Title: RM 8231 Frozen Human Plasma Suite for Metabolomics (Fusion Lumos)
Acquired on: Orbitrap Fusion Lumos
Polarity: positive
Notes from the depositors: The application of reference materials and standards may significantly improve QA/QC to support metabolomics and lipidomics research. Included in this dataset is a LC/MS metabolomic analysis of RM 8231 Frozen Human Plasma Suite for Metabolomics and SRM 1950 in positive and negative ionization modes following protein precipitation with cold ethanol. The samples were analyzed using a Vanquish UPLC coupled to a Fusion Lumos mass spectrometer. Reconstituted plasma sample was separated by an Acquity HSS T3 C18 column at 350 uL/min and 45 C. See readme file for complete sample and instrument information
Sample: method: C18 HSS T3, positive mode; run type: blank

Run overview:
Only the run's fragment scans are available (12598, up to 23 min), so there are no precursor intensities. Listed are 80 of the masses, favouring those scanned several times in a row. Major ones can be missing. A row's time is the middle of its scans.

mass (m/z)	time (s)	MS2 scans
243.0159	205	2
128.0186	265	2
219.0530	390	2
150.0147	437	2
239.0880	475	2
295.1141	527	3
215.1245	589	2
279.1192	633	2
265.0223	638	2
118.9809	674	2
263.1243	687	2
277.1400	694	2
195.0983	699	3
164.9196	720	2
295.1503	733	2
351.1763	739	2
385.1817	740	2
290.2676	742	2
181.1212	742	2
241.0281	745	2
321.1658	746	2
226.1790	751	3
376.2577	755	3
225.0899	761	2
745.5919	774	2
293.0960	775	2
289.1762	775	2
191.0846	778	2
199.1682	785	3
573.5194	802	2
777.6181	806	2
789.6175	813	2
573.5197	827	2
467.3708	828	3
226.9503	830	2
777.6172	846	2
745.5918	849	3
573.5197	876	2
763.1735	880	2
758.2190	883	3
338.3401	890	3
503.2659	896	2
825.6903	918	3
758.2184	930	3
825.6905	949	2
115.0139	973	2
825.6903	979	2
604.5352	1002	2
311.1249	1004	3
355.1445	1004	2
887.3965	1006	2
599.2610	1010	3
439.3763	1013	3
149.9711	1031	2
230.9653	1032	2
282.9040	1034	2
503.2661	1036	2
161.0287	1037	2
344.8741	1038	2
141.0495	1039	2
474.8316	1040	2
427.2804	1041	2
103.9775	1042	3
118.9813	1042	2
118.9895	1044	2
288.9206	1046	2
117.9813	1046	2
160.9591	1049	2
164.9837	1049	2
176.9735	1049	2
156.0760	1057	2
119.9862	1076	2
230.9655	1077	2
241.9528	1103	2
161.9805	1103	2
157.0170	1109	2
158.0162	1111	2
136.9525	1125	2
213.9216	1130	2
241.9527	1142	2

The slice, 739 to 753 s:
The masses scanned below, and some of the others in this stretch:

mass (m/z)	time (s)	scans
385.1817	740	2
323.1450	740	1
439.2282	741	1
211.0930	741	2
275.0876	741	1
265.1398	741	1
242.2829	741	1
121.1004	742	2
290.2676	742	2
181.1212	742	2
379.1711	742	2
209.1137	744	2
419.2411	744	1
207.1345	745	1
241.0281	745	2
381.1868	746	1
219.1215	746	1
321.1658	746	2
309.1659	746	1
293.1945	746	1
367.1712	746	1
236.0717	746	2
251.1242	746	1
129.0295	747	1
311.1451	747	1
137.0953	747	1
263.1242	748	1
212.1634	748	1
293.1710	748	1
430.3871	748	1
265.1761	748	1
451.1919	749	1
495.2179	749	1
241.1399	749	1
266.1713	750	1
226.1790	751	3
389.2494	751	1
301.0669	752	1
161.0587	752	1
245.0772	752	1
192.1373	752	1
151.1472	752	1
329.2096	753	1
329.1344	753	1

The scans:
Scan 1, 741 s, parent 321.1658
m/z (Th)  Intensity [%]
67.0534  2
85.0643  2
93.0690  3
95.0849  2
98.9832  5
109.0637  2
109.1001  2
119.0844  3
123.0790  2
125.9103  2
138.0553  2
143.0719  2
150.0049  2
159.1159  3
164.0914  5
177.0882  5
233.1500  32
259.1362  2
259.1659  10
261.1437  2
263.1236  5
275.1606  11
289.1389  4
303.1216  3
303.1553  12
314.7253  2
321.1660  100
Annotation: Ion C16H26NaO5+, likely [M+Na]+ of C16H26O5; structure open.
Peaks:
321.1660 = C16H26NaO5+ (precursor)
303.1553 = C16H24NaO4+
289.1389 = C15H22NaO4+
275.1606 = C15H24NaO3+
263.1236 = C13H20NaO4+
261.1437 = C14H22NaO3+
259.1659 = C15H24NaO2+
233.1500 = C13H22NaO2+
159.1159 = C12H15+
123.0790 = C8H11O+
119.0844 = C9H11+
109.1001 = C8H13+
109.0637 = C7H9O+
95.0849 = C7H11+
93.0690 = C7H9+
85.0643 = C5H9O+
67.0534 = C5H7+

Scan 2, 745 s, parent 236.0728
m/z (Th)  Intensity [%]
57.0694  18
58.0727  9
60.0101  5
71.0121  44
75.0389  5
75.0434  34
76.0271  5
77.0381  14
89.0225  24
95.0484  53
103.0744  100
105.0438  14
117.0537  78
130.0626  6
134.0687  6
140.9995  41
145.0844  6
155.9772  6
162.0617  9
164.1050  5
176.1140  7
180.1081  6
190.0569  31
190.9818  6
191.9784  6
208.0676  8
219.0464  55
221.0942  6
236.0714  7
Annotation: Tentative composition C12H14NO2S+. Likely class: Benzene and substituted derivatives.
Peaks:
236.0714 = C12H14NO2S+ (precursor)
219.0464 = C12H11O2S+
164.1050 = C10H14NO+
140.9995 = C6H5O2S+
95.0484 = C6H7O+
77.0381 = C6H5+
75.0434 = C3H7O2+
71.0121 = C3H3O2+
57.0694 = C4H9+

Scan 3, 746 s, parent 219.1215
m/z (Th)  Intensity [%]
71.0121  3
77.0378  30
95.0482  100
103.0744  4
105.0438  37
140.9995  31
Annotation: Tentative composition C10H19O5+. This spectrum alone may not be enough to confirm it.
Peaks:
95.0482 = C6H7O+
77.0378 = C6H5+
Chance of each structure for C10H18O5 [M+H]+:
diethyl 2-ethoxy-2-methylpropanedioate, CCOC(=O)C(C)(OCC)C(=O)OCC (5%)
ethyl 4,4-diethoxy-2-oxobutanoate, CCOC(=O)C(=O)CC(OCC)OCC (5%)
ethyl 4,4-diethoxy-3-oxobutanoate, CCOC(=O)CC(=O)C(OCC)OCC (3%)
none of these (87%)

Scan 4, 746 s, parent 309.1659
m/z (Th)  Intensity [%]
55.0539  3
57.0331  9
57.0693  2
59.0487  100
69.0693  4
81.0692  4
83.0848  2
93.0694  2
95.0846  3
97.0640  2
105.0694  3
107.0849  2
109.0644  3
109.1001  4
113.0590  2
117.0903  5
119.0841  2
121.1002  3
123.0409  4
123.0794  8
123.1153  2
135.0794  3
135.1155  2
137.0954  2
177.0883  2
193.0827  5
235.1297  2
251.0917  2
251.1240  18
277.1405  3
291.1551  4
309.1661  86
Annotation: Ion C15H26NaO5+, likely [M+Na]+ of C15H26O5; structure open.
Peaks:
309.1661 = C15H26NaO5+ (precursor)
291.1551 = C15H24NaO4+
251.1240 = C12H20NaO4+
193.0827 = C9H14NaO3+
123.0794 = C8H11O+
123.0409 = C5H8NaO2+
117.0903 = C6H13O2+
109.1001 = C8H13+
69.0693 = C5H9+
59.0487 = C3H7O+
57.0331 = C3H5O+

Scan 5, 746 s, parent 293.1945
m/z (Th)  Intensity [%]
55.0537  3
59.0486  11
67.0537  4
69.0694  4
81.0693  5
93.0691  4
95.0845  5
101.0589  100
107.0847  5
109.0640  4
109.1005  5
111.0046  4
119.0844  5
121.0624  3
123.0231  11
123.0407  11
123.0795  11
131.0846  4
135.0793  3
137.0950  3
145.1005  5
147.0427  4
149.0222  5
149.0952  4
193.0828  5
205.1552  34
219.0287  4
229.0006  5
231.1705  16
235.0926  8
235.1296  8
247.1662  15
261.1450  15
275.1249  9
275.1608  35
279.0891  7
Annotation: Tentative composition C14H29O6+.

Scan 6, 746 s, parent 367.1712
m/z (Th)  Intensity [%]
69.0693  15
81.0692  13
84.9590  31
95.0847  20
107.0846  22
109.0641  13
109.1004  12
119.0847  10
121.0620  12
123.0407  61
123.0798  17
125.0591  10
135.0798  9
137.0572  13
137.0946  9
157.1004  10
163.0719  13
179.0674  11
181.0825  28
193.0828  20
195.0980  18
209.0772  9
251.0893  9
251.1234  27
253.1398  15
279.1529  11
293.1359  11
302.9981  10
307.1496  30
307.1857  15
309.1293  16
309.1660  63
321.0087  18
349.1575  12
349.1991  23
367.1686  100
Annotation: Tentative composition C17H28NaO7+.
Peaks:
367.1686 = C17H28NaO7+ (precursor)
349.1575 = C17H26NaO6+
307.1496 = C15H24NaO5+
293.1359 = C16H21O5+
253.1398 = C12H22NaO4+
251.1234 = C12H20NaO4+
209.0772 = C9H14NaO4+
195.0980 = C9H16NaO3+
193.0828 = C9H14NaO3+
181.0825 = C8H14NaO3+
179.0674 = C8H12NaO3+
163.0719 = C8H12NaO2+
157.1004 = C12H13+
137.0946 = C9H13O+
135.0798 = C9H11O+
125.0591 = C7H9O2+
123.0798 = C8H11O+
123.0407 = C5H8NaO2+
121.0620 = C6H10NaO+
119.0847 = C9H11+
109.1004 = C8H13+
109.0641 = C7H9O+
107.0846 = C8H11+
95.0847 = C7H11+
81.0692 = C6H9+
69.0693 = C5H9+

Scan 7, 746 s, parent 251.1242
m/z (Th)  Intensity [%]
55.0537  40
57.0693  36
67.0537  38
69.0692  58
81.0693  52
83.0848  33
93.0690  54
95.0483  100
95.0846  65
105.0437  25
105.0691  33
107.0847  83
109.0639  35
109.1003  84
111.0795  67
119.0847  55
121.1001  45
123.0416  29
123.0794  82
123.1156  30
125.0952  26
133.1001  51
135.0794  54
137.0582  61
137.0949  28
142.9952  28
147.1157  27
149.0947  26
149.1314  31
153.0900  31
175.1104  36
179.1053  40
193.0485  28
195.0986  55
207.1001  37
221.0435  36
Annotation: Tentative composition C12H20NaO4+. This spectrum alone may not be enough to confirm it.
Peaks:
195.0986 = C9H16NaO3+
179.1053 = C11H15O2+
175.1104 = C12H15O+
153.0900 = C9H13O2+
149.1314 = C11H17+
149.0947 = C10H13O+
147.1157 = C11H15+
137.0949 = C9H13O+
137.0582 = C8H9O2+
135.0794 = C9H11O+
133.1001 = C10H13+
125.0952 = C8H13O+
123.1156 = C9H15+
123.0794 = C8H11O+
123.0416 = C5H8NaO2+
121.1001 = C9H13+
119.0847 = C9H11+
111.0795 = C7H11O+
109.1003 = C8H13+
109.0639 = C7H9O+
107.0847 = C8H11+
105.0691 = C8H9+
95.0846 = C7H11+
95.0483 = C6H7O+
93.0690 = C7H9+
83.0848 = C6H11+
81.0693 = C6H9+
69.0692 = C5H9+
67.0537 = C5H7+
57.0693 = C4H9+
55.0537 = C4H7+

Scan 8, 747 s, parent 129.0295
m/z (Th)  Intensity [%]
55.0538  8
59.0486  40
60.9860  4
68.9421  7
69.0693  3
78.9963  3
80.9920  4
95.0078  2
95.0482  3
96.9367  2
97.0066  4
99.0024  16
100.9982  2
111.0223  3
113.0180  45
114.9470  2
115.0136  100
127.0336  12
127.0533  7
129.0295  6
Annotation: Likely magnesium adduct ion: MgC6H5N2+. This scan alone may not settle the call.

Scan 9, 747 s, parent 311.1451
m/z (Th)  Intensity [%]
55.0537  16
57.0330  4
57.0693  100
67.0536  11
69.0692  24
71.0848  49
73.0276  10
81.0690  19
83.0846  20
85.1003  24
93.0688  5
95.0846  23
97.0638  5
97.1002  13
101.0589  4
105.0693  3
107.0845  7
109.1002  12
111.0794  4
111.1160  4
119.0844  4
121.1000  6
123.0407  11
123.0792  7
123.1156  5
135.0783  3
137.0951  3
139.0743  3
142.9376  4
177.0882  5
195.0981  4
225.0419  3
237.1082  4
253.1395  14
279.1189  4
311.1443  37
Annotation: Tentative composition C14H24NaO6+.
Peaks:
311.1443 = C14H24NaO6+ (precursor)
279.1189 = C13H20NaO5+
253.1395 = C12H22NaO4+
195.0981 = C9H16NaO3+
123.1156 = C9H15+
123.0792 = C8H11O+
123.0407 = C5H8NaO2+
121.1000 = C9H13+
111.0794 = C7H11O+
109.1002 = C8H13+
107.0845 = C8H11+
97.1002 = C7H13+
97.0638 = C6H9O+
95.0846 = C7H11+
93.0688 = C7H9+
85.1003 = C6H13+
83.0846 = C6H11+
81.0690 = C6H9+
73.0276 = C3H5O2+
71.0848 = C5H11+
69.0692 = C5H9+
67.0536 = C5H7+
57.0693 = C4H9+
57.0330 = C3H5O+
55.0537 = C4H7+

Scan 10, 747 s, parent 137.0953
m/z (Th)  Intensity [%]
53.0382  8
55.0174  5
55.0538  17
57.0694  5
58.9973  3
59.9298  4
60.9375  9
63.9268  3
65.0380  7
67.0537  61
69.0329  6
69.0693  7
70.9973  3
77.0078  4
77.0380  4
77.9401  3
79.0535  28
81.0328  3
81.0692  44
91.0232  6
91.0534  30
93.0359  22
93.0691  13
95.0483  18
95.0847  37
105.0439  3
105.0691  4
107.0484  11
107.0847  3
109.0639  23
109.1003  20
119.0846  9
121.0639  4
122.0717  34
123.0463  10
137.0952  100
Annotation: The ion is C9H13O+.
Peaks:
137.0952 = C9H13O+ (precursor)
122.0717 = C8H10O+•
121.0639 = C8H9O+
119.0846 = C9H11+
109.1003 = C8H13+
109.0639 = C7H9O+
107.0847 = C8H11+
107.0484 = C7H7O+
105.0691 = C8H9+
95.0847 = C7H11+
95.0483 = C6H7O+
93.0691 = C7H9+
91.0534 = C7H7+
81.0692 = C6H9+
81.0328 = C5H5O+
79.0535 = C6H7+
77.0380 = C6H5+
69.0693 = C5H9+
69.0329 = C4H5O+
67.0537 = C5H7+
65.0380 = C5H5+
57.0694 = C4H9+
55.0538 = C4H7+
55.0174 = C3H3O+
53.0382 = C4H5+

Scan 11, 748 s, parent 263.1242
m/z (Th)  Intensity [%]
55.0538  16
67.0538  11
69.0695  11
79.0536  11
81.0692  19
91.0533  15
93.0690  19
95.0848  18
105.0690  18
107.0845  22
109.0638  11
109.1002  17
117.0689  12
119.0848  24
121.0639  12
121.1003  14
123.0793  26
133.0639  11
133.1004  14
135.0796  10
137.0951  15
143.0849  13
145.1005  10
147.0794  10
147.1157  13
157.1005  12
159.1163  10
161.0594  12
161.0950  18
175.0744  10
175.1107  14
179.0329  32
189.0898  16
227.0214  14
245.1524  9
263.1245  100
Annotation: Ion C13H20NaO4+, likely [M+Na]+ of C13H20O4; structure open. This scan alone may not settle the call.
Peaks:
263.1245 = C13H20NaO4+ (precursor)
189.0898 = C12H13O2+
175.1107 = C12H15O+
175.0744 = C11H11O2+
161.0950 = C11H13O+
161.0594 = C10H9O2+
159.1163 = C12H15+
157.1005 = C12H13+
147.1157 = C11H15+
147.0794 = C10H11O+
145.1005 = C11H13+
143.0849 = C11H11+
137.0951 = C9H13O+
135.0796 = C9H11O+
133.1004 = C10H13+
133.0639 = C9H9O+
123.0793 = C8H11O+
121.1003 = C9H13+
121.0639 = C8H9O+
119.0848 = C9H11+
117.0689 = C9H9+
109.1002 = C8H13+
109.0638 = C7H9O+
107.0845 = C8H11+
105.0690 = C8H9+
95.0848 = C7H11+
93.0690 = C7H9+
91.0533 = C7H7+
81.0692 = C6H9+
79.0536 = C6H7+
69.0695 = C5H9+
67.0538 = C5H7+
55.0538 = C4H7+

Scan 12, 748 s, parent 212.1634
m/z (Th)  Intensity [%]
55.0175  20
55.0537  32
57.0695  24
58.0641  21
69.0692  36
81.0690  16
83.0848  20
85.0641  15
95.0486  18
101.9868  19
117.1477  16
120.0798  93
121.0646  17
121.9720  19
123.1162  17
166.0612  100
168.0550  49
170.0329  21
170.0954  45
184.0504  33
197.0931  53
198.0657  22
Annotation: Tentative composition C12H22NO2+.

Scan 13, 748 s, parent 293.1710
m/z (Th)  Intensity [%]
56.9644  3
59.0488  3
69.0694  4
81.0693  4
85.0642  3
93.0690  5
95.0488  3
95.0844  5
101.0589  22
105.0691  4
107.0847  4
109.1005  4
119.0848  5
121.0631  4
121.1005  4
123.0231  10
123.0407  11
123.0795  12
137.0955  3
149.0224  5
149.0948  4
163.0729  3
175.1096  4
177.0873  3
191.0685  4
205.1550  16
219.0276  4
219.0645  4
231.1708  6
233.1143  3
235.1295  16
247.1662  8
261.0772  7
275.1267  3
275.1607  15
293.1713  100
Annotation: Ion C15H26NaO4+, likely [M+Na]+ of C15H26O4; structure open.
Peaks:
293.1713 = C15H26NaO4+ (precursor)
275.1607 = C15H24NaO3+
247.1662 = C14H24NaO2+
235.1295 = C12H20NaO3+
231.1708 = C14H24NaO+
205.1550 = C12H22NaO+
177.0873 = C9H14NaO2+
175.1096 = C12H15O+
149.0948 = C10H13O+
137.0955 = C9H13O+
123.0795 = C8H11O+
123.0407 = C5H8NaO2+
121.1005 = C9H13+
121.0631 = C8H9O+
119.0848 = C9H11+
109.1005 = C8H13+
107.0847 = C8H11+
105.0691 = C8H9+
101.0589 = C5H9O2+
95.0844 = C7H11+
95.0488 = C6H7O+
93.0690 = C7H9+
85.0642 = C5H9O+
81.0693 = C6H9+
69.0694 = C5H9+
59.0488 = C3H7O+

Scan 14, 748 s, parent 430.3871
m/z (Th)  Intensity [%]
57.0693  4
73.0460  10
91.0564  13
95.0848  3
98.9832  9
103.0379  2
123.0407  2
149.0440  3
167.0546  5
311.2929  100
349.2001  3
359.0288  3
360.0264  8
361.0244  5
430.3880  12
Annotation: Tentative composition C25H52NO4+.
Peaks:
430.3880 = C25H52NO4+ (precursor)
311.2929 = C20H39O2+

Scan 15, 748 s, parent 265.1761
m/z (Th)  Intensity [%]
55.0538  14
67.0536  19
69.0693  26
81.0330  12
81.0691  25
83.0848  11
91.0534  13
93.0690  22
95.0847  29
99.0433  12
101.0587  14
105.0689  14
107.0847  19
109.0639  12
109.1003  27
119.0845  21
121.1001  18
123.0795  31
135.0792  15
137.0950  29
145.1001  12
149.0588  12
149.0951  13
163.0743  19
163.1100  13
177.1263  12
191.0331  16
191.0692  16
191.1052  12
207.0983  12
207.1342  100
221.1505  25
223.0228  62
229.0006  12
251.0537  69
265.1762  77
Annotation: Ion C14H26NaO3+, likely [M+Na]+ of C14H26O3; structure open. Another ion of the same compound would help confirm this.
Peaks:
265.1762 = C14H26NaO3+ (precursor)
221.1505 = C12H22NaO2+
207.1342 = C11H20NaO2+
207.0983 = C10H16NaO3+
177.1263 = C12H17O+
163.1100 = C11H15O+
145.1001 = C11H13+
137.0950 = C9H13O+
135.0792 = C9H11O+
123.0795 = C8H11O+
121.1001 = C9H13+
119.0845 = C9H11+
109.1003 = C8H13+
109.0639 = C7H9O+
107.0847 = C8H11+
105.0689 = C8H9+
101.0587 = C5H9O2+
99.0433 = C5H7O2+
95.0847 = C7H11+
93.0690 = C7H9+
91.0534 = C7H7+
83.0848 = C6H11+
81.0691 = C6H9+
81.0330 = C5H5O+
69.0693 = C5H9+
67.0536 = C5H7+
55.0538 = C4H7+

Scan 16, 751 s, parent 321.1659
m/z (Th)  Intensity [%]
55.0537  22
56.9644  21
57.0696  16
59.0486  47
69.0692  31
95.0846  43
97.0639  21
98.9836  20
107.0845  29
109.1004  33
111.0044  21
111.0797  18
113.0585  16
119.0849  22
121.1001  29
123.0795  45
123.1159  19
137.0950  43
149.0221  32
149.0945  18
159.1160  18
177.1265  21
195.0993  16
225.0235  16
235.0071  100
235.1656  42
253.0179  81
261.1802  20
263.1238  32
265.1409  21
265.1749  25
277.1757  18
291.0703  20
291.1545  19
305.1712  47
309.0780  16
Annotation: Ion C16H26NaO5+, likely [M+Na]+ of C16H26O5; structure open. This scan alone may not settle the call.
Peaks:
291.1545 = C15H24NaO4+
277.1757 = C15H26NaO3+
265.1749 = C14H26NaO3+
265.1409 = C15H21O4+
263.1238 = C13H20NaO4+
235.1656 = C13H24NaO2+
195.0993 = C11H15O3+
177.1265 = C12H17O+
159.1160 = C12H15+
149.0945 = C10H13O+
149.0221 = C8H5O3+
137.0950 = C9H13O+
123.1159 = C9H15+
123.0795 = C8H11O+
121.1001 = C9H13+
119.0849 = C9H11+
113.0585 = C6H9O2+
111.0797 = C7H11O+
111.0044 = C3H4NaO3+
109.1004 = C8H13+
107.0845 = C8H11+
97.0639 = C6H9O+
95.0846 = C7H11+
69.0692 = C5H9+
59.0486 = C3H7O+
57.0696 = C4H9+
55.0537 = C4H7+

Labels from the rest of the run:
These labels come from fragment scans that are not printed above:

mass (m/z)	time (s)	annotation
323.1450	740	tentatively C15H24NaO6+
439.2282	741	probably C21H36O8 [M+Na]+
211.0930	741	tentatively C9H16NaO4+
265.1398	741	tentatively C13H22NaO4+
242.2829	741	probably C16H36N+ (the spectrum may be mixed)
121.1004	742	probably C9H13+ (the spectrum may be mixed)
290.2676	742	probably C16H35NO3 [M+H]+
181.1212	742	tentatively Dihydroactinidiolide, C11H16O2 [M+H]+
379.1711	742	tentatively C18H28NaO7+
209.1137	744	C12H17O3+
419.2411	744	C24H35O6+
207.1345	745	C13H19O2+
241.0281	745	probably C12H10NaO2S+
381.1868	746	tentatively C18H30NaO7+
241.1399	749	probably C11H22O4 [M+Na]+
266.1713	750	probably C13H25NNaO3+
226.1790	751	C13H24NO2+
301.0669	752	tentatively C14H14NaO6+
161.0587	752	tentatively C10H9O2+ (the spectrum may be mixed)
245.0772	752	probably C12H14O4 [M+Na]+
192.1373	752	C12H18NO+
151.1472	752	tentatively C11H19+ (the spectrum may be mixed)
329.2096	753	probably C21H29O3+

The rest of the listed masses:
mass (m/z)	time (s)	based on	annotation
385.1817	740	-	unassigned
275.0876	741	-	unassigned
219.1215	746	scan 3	tentatively C10H19O5+
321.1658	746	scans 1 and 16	probably C16H26O5 [M+Na]+
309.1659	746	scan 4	probably C15H26O5 [M+Na]+
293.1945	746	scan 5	tentatively C14H29O6+
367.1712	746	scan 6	tentatively C17H28NaO7+
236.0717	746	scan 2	tentatively C12H14NO2S+
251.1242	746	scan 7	tentatively C12H20NaO4+
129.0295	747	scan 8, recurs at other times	probably a magnesium adduct ion (perhaps background, or a peak's tail)
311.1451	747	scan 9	tentatively C14H24NaO6+
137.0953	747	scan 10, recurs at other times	C9H13O+ (perhaps background, or a peak's tail)
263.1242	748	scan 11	probably C13H20O4 [M+Na]+
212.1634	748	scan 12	tentatively C12H22NO2+
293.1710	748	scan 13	probably C15H26O4 [M+Na]+
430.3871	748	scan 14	tentatively C25H52NO4+
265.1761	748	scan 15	probably C14H26O3 [M+Na]+
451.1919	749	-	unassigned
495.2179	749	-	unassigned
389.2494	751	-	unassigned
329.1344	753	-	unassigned